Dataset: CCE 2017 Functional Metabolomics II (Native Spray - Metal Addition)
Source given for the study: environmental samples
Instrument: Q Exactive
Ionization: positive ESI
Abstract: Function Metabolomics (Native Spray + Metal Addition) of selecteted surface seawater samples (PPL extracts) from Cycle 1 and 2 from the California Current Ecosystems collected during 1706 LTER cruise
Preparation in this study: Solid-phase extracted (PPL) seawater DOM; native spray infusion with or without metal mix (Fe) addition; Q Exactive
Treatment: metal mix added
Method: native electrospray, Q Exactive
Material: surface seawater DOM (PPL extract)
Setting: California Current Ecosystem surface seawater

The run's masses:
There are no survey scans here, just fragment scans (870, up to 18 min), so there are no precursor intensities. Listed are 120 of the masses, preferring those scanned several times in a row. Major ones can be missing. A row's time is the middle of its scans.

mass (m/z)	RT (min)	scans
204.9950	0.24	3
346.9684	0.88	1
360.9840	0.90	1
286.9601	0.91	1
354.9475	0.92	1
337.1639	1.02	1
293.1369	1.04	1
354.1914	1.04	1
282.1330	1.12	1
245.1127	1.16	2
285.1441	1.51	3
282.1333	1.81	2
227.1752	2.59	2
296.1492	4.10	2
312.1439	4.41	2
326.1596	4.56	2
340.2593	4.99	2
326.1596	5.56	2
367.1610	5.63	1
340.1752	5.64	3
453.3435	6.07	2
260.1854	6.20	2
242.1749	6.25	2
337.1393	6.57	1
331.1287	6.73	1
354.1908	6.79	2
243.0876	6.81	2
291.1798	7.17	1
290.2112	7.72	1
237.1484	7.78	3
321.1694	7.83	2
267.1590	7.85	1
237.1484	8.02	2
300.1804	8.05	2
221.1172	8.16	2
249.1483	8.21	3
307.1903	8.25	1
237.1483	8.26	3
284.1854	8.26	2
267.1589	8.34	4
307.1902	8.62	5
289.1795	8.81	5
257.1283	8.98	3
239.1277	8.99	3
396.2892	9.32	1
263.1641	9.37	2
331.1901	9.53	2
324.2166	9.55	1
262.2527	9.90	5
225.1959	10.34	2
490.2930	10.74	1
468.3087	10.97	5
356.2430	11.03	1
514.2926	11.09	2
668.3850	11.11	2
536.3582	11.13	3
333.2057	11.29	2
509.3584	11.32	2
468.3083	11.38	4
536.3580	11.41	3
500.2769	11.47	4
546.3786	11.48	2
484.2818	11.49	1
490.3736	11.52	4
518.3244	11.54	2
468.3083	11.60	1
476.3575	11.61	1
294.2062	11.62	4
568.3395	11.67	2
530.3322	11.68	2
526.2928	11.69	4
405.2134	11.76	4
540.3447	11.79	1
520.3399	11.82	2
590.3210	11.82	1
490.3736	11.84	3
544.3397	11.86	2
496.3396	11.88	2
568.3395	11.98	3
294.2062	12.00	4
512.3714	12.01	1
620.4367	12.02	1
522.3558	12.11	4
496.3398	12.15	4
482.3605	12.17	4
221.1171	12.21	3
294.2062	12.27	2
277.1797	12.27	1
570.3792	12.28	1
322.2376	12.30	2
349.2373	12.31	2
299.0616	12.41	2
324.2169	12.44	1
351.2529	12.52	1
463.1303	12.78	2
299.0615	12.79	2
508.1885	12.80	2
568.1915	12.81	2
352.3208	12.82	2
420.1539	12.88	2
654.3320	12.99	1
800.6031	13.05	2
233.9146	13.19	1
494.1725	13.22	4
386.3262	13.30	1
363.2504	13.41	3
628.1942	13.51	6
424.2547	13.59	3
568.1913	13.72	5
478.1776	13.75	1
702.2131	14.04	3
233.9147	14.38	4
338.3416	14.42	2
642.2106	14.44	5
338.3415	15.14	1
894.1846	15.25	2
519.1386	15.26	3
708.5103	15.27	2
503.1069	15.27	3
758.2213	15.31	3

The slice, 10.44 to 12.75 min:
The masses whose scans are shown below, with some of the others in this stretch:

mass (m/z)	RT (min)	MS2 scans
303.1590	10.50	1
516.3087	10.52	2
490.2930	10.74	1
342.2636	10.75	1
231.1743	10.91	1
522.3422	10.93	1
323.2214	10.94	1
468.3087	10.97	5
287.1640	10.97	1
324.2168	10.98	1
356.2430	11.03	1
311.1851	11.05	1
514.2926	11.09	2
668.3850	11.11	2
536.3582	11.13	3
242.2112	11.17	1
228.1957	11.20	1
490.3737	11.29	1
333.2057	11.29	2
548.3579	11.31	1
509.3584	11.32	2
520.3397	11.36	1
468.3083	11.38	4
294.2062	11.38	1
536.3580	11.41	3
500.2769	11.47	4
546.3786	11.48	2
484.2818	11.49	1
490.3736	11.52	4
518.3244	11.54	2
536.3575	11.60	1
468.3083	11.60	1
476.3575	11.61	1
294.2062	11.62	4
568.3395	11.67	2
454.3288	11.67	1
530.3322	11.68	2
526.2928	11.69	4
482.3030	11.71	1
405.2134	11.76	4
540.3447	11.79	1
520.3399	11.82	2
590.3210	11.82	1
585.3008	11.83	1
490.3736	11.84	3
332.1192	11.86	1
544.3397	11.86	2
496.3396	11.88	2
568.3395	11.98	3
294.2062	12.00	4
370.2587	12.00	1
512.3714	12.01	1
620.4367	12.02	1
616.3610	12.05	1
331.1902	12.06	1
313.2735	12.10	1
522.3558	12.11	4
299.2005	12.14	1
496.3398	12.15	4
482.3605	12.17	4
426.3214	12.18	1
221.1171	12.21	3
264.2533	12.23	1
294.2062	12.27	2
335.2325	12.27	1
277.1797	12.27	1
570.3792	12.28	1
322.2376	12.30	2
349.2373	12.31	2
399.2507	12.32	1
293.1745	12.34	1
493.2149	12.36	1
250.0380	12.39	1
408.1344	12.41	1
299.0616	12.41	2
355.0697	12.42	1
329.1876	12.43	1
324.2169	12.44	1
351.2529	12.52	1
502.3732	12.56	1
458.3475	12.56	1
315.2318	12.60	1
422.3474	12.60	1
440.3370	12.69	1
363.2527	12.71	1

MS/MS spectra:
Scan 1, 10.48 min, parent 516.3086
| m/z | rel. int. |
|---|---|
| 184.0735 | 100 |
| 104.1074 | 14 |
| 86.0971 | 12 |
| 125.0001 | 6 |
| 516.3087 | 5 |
Fragments are those of a lysophosphatidylcholine. Mass fits LPC 18:4, C26H46NO7P, as [M+H]+.

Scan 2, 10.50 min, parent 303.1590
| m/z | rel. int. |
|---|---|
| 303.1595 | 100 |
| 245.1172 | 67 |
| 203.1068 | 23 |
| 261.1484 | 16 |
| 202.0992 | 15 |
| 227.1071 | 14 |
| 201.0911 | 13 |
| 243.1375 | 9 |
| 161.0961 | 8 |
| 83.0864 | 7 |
Composition C18H23O4+; not identified further. (p = 1.00)

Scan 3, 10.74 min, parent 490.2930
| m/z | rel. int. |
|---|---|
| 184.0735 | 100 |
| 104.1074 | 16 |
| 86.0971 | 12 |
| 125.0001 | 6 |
Lipid: LPC 16:3 (C24H44NO7P, [M+H]+).

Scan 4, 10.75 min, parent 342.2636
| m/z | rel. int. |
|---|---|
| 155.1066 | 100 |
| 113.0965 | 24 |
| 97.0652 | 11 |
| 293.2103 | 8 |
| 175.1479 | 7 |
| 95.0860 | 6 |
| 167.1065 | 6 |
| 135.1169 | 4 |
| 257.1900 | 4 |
Fragments: 155.1066 C9H15O2+, 113.0965 C7H13O+, 97.0652 C6H9O+. Ion C19H36NO4+, likely [M+NH4]+ of C19H32O4; structure open. (p = 0.94)

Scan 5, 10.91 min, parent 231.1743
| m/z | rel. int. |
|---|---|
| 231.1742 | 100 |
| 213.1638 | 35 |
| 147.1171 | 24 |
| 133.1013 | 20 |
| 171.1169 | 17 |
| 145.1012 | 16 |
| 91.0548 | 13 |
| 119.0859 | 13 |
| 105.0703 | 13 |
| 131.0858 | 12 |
Fragments: 213.1638 C16H21+, 171.1169 C13H15+, 147.1171 C11H15+, 145.1012 C11H13+, 133.1013 C10H13+, 91.0548 C7H7+. Composition C16H23O+; not identified further. (p = 1.00)

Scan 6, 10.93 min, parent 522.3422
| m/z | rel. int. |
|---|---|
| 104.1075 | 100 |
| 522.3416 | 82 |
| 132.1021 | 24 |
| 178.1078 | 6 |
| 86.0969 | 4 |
The ion is best explained as C29H48NO7+.

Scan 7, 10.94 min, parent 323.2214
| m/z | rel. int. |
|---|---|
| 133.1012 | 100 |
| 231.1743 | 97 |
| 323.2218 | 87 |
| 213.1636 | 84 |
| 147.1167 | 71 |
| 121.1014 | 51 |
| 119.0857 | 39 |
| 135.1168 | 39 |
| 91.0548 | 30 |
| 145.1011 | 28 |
Assigned product ions: 231.1743 C16H23O+, 213.1636 C16H21+, 133.1012 C10H13+. Composition C19H31O4+; not identified further. (p = 1.00)

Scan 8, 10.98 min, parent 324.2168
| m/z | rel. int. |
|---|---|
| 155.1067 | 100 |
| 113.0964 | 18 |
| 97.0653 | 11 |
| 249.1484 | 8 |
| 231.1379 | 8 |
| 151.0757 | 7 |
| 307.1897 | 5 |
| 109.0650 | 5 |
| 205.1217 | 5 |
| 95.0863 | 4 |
Ion C18H30NO4+, likely [M+NH4]+ of C18H26O4; structure open. (p = 0.97)

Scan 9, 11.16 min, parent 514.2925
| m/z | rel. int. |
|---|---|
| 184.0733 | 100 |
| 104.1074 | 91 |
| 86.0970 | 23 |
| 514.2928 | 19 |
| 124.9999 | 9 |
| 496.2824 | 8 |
Lipid: LPC 18:5 (C26H44NO7P, [M+H]+).

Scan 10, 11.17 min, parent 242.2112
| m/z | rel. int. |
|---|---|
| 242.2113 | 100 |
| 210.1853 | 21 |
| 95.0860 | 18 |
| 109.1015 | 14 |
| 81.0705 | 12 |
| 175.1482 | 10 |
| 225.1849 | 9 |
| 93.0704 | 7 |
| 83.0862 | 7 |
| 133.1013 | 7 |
Composition C14H28NO2+; not identified further. (p = 1.00)

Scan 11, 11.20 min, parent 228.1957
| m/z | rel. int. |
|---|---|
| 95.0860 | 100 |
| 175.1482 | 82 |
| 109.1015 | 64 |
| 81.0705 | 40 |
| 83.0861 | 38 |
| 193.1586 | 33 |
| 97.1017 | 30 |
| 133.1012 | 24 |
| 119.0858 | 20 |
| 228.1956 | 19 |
Composition C13H26NO2+; not identified further. (p = 1.00) Likely class: Fatty Acyls.

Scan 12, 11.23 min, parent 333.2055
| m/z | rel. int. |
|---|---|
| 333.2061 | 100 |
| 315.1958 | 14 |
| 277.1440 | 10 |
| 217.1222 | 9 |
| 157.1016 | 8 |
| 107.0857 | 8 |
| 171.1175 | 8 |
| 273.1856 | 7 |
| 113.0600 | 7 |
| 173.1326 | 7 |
Assigned product ions: 315.1958 C20H27O3+, 277.1440 C16H21O4+. Composition C20H29O4+; not identified further. (p = 1.00)

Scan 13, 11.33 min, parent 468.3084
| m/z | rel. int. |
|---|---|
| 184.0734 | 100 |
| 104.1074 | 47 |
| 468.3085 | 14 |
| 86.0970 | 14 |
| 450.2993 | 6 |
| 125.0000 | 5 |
[M+H]+ of LPC 14:0, C22H46NO7P (rule-based lipid annotation).

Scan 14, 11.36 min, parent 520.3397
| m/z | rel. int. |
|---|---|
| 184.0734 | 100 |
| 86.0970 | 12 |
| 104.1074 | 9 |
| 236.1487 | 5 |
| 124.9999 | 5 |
Assigned product ions: 184.0734 C5H15NO4P+, 86.0970 C5H12N+. LPC 18:2, C26H50NO7P, [M+H]+; lysophosphatidylcholine by its class-specific fragments.

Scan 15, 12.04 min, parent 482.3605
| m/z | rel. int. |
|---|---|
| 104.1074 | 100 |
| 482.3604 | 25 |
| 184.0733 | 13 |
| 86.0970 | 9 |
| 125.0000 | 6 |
Probably LPC O-16:0, C24H52NO6P, as [M+H]+. (p = 0.84)

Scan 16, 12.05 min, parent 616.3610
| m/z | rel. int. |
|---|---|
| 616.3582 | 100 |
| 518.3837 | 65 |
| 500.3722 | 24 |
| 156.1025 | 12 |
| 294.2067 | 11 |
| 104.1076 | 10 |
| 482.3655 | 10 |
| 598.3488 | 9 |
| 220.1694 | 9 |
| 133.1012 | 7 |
Low-mass fragments fit 156.1025 C8H14NO2+, 133.1012 C10H13+, 104.1076 C5H14NO+. Often a marker: 104.1076 (choline); isomers are possible.

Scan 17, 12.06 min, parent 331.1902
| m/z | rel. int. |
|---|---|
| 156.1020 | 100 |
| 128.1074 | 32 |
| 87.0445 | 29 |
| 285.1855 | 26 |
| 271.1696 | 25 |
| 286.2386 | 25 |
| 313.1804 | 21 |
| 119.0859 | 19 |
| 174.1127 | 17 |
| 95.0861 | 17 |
Composition C20H27O4+; not identified further. (p = 1.00)

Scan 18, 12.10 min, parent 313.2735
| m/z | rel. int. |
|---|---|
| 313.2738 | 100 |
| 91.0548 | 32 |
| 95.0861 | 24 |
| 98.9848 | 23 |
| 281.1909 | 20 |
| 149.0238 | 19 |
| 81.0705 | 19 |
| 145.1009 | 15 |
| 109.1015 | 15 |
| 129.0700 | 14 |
Peaks explained: 145.1009 C11H13+, 95.0861 C7H11+, 91.0548 C7H7+, 81.0705 C6H9+. Best ion formula, uncertain: C19H37O3+.

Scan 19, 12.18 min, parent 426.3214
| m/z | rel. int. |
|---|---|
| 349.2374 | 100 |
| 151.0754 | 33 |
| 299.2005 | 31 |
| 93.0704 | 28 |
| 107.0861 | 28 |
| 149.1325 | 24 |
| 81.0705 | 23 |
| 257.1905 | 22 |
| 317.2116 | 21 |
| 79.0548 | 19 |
Ion C24H44NO5+, likely [M+NH4]+ of C24H40O5; structure open. (p = 0.98).
Possible structures for C24H40O5 [M+NH4]+ (probability):
- Butaprost, CCCC1(C(O)CC=CC2C(O)CC(=O)C2CCCCCCC(=O)OC)CCC1 20%
- CCCCCCC=CC1C(OCCC)CC(=O)C1CC=CCCC(OC)C(=O)O 6%
- none of these 74%

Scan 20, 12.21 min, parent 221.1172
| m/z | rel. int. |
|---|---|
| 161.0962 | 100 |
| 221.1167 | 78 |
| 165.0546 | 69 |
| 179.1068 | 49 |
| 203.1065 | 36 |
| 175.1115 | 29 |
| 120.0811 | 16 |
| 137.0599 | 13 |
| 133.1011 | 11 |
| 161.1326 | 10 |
Mass differences fit H2O to 203.1065, C2H2O to 179.1068, C4H8 to 165.0546, C2H4O2 to 161.0962. Low-mass fragments fit 161.1326 C12H17+, 161.0962 C11H13O+.

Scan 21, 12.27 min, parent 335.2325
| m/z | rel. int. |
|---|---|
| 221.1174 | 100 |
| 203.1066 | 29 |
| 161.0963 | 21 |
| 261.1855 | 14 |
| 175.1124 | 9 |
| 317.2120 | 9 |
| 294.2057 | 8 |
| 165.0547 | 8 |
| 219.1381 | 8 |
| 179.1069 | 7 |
Best ion formula, uncertain: C19H31N2O3+. Another ion of the same compound would help confirm this. (p = 0.89)

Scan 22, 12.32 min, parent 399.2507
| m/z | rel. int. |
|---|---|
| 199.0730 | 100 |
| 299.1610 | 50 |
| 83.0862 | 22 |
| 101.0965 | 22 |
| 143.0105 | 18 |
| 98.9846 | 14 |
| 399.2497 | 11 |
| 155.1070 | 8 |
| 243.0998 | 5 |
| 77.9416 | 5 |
Likely Tri(butoxyethyl)phosphate, CCCCOCCOP(=O)(OCCOCCCC)OCCOCCCC (C18H39O7P, [M+H]+). (p = 0.88).
Possible structures for C18H39O7P [M+H]+ (probability):
- Tri(butoxyethyl)phosphate, CCCCOCCOP(=O)(OCCOCCCC)OCCOCCCC 88%
- none of these 12%

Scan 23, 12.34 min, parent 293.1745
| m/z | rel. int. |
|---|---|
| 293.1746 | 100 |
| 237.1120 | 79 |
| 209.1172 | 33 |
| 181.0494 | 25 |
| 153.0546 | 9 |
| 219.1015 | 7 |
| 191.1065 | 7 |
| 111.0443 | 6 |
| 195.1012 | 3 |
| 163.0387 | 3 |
Ion C17H25O4+, likely [M+H]+ of C17H24O4; structure open. (p = 0.84)

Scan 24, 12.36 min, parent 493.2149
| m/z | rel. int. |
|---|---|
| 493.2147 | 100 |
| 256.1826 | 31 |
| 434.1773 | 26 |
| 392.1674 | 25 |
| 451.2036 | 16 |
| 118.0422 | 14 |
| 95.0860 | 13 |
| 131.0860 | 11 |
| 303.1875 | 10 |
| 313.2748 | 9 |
Low-mass fragments fit 131.0860 C10H11+, 95.0860 C7H11+.

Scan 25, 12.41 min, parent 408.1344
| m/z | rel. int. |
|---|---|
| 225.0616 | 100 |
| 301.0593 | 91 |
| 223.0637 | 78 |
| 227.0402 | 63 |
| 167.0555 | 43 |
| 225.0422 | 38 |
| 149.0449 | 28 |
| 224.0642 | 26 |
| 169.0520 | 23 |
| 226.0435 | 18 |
Low-mass fragments fit 149.0449 C5H9O5+.

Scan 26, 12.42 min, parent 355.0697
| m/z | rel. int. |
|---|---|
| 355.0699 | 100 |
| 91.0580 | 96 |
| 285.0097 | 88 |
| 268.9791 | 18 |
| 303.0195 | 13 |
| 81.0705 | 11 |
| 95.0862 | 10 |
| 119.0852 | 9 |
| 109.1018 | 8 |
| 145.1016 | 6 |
Reads as siloxane background ion. A better scan would help confirm this. (p = 0.93)

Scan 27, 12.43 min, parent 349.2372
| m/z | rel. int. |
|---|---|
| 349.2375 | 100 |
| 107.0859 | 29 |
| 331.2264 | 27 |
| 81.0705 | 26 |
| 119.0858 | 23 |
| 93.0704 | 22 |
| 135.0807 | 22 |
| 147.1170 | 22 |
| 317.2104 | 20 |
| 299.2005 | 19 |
Ion C21H33O4+, likely [M+H]+ of C21H32O4; structure open. (p = 0.78)

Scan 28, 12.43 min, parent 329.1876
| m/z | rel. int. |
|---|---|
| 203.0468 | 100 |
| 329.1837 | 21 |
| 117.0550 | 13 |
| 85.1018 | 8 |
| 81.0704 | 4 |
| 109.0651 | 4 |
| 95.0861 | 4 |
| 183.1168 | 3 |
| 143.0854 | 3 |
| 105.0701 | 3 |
Ion C17H30O4P+, likely [M+H]+ of C17H29O4P; structure open. A better scan would help confirm this. (p = 0.70)

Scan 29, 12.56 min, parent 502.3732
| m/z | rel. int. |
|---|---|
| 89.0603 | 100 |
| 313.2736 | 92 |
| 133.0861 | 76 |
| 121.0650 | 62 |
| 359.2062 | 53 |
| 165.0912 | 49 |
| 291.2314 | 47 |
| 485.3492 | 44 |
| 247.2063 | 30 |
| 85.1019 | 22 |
[M+NH4]+ of C27H48O7; a weak lead is CCCCCCCCCc1ccc(OCCOCCOCCOCCOCCOCCO)cc1 or something close to it. (p = 0.52).
Possible structures for C27H48O7 [M+NH4]+ (probability):
- CCCCCCCCCc1ccc(OCCOCCOCCOCCOCCOCCO)cc1 37%
- CCCCCCC(C)(C)c1ccc(OCCOCCOCCOCCOCCOCCO)cc1 7%
- CCCCCCCCCc1ccccc1OCCOCCOCCOCCOCCOCCO 7%
- none of these 49%

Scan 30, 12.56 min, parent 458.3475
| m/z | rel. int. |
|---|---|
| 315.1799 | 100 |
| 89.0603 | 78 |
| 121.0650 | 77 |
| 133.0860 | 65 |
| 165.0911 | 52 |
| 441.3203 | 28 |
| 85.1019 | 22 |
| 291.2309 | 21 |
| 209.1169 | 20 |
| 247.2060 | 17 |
Composition C25H48NO6+; not identified further. (p = 1.00)

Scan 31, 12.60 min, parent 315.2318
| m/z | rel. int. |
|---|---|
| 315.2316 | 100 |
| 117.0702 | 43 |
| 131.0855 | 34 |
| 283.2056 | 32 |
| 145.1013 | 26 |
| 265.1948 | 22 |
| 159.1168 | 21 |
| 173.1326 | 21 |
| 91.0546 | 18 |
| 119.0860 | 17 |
Tentatively the lipid FA 20:5;O methyl ester (C21H32O3, [M+H-H2O]+). (p = 0.84)

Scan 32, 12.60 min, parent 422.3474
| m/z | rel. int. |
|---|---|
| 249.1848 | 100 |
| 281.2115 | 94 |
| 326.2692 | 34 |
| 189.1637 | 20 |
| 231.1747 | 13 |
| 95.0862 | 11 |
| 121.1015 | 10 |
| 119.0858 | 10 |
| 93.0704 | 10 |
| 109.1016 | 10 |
Low-mass fragments fit 119.0858 C9H11+, 109.1016 C8H13+, 95.0862 C7H11+, 93.0704 C7H9+.

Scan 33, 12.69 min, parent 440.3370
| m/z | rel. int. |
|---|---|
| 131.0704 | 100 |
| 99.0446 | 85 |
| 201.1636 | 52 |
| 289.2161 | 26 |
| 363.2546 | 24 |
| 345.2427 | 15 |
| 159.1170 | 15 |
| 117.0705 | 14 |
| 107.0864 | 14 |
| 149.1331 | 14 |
Assigned ions: 201.1636 C15H21+, 131.0704 C6H11O3+, 99.0446 C5H7O2+. Best ion formula, uncertain: C25H46NO5+. (p = 0.83)

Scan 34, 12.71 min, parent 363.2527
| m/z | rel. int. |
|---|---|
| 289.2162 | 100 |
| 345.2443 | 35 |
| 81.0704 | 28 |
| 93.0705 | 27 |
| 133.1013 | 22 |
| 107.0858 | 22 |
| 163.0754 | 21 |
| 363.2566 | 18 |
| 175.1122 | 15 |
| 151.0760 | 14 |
Ion C22H35O4+, likely [M+H]+ of C22H34O4; structure open. (p = 0.82)

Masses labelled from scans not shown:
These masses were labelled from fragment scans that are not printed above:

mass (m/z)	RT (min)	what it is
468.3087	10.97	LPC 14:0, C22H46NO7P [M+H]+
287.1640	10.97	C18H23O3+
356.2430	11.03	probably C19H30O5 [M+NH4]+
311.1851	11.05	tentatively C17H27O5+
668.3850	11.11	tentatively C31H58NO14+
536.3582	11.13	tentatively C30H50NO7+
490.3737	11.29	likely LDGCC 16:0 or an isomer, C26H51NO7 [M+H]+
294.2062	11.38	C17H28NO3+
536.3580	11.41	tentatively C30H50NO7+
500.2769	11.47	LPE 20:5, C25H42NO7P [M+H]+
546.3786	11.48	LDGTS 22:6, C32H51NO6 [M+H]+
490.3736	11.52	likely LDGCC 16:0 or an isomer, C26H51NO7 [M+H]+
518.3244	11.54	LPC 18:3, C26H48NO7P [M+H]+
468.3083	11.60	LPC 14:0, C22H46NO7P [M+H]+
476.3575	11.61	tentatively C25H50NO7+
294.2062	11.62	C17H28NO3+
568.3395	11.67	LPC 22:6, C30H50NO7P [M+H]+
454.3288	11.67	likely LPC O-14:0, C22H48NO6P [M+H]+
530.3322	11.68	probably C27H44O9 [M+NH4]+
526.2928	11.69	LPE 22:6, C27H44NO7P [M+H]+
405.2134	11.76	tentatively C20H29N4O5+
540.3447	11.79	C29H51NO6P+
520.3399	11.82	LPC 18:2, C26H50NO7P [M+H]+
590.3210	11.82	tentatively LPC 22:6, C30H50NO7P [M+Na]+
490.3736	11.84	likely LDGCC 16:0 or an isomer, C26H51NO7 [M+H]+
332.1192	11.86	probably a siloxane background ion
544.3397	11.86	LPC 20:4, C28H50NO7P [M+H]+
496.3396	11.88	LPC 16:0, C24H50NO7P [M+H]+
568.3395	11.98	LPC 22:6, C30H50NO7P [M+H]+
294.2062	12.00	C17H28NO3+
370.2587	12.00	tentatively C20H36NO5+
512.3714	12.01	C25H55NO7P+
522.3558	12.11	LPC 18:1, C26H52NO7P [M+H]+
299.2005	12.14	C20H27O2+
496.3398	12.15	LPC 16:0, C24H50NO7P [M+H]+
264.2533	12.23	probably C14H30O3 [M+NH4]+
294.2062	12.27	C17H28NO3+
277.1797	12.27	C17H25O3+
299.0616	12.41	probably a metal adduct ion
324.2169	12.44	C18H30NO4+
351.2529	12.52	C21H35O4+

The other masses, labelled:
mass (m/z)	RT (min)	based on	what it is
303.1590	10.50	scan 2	C18H23O4+
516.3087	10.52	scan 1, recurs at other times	LPC 18:4, C26H46NO7P [M+H]+ (perhaps background, or a peak's tail)
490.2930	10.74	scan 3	LPC 16:3, C24H44NO7P [M+H]+
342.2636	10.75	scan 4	probably C19H32O4 [M+NH4]+
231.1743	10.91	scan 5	C16H23O+
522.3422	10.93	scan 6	C29H48NO7+
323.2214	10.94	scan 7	C19H31O4+
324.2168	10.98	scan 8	probably C18H26O4 [M+NH4]+
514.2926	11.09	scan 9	LPC 18:5, C26H44NO7P [M+H]+
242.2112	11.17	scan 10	C14H28NO2+
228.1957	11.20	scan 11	C13H26NO2+
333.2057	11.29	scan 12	C20H29O4+
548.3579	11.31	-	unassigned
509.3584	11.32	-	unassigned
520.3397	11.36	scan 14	LPC 18:2, C26H50NO7P [M+H]+
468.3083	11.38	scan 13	LPC 14:0, C22H46NO7P [M+H]+
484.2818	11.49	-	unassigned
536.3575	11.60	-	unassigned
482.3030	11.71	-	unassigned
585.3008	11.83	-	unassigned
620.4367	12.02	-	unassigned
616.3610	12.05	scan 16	unassigned
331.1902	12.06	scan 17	C20H27O4+
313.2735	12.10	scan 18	tentatively C19H37O3+
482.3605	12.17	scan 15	likely LPC O-16:0, C24H52NO6P [M+H]+
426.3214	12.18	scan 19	probably C24H40O5 [M+NH4]+
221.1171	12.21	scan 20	unassigned
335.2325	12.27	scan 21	tentatively C19H31N2O3+
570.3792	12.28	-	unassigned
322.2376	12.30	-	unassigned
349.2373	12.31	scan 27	probably C21H32O4 [M+H]+
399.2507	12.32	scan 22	likely Tri(butoxyethyl)phosphate, C18H39O7P [M+H]+, usually a lab contaminant
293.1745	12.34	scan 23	probably C17H24O4 [M+H]+
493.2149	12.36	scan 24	unassigned
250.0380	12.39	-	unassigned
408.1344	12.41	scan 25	unassigned
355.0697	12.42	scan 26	probably a siloxane background ion
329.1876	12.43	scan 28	probably C17H29O4P [M+H]+
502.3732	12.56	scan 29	tentatively CCCCCCCCCc1ccc(OCCOCCOCCOCCOCCOCCO)cc1 or an isomer, C27H48O7 [M+NH4]+, usually a lab contaminant
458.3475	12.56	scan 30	C25H48NO6+
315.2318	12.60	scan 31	tentatively FA 20:5;O methyl ester, C21H32O3 [M+H-H2O]+
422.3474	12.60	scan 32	unassigned
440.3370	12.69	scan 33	tentatively C25H46NO5+
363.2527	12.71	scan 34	probably C22H34O4 [M+H]+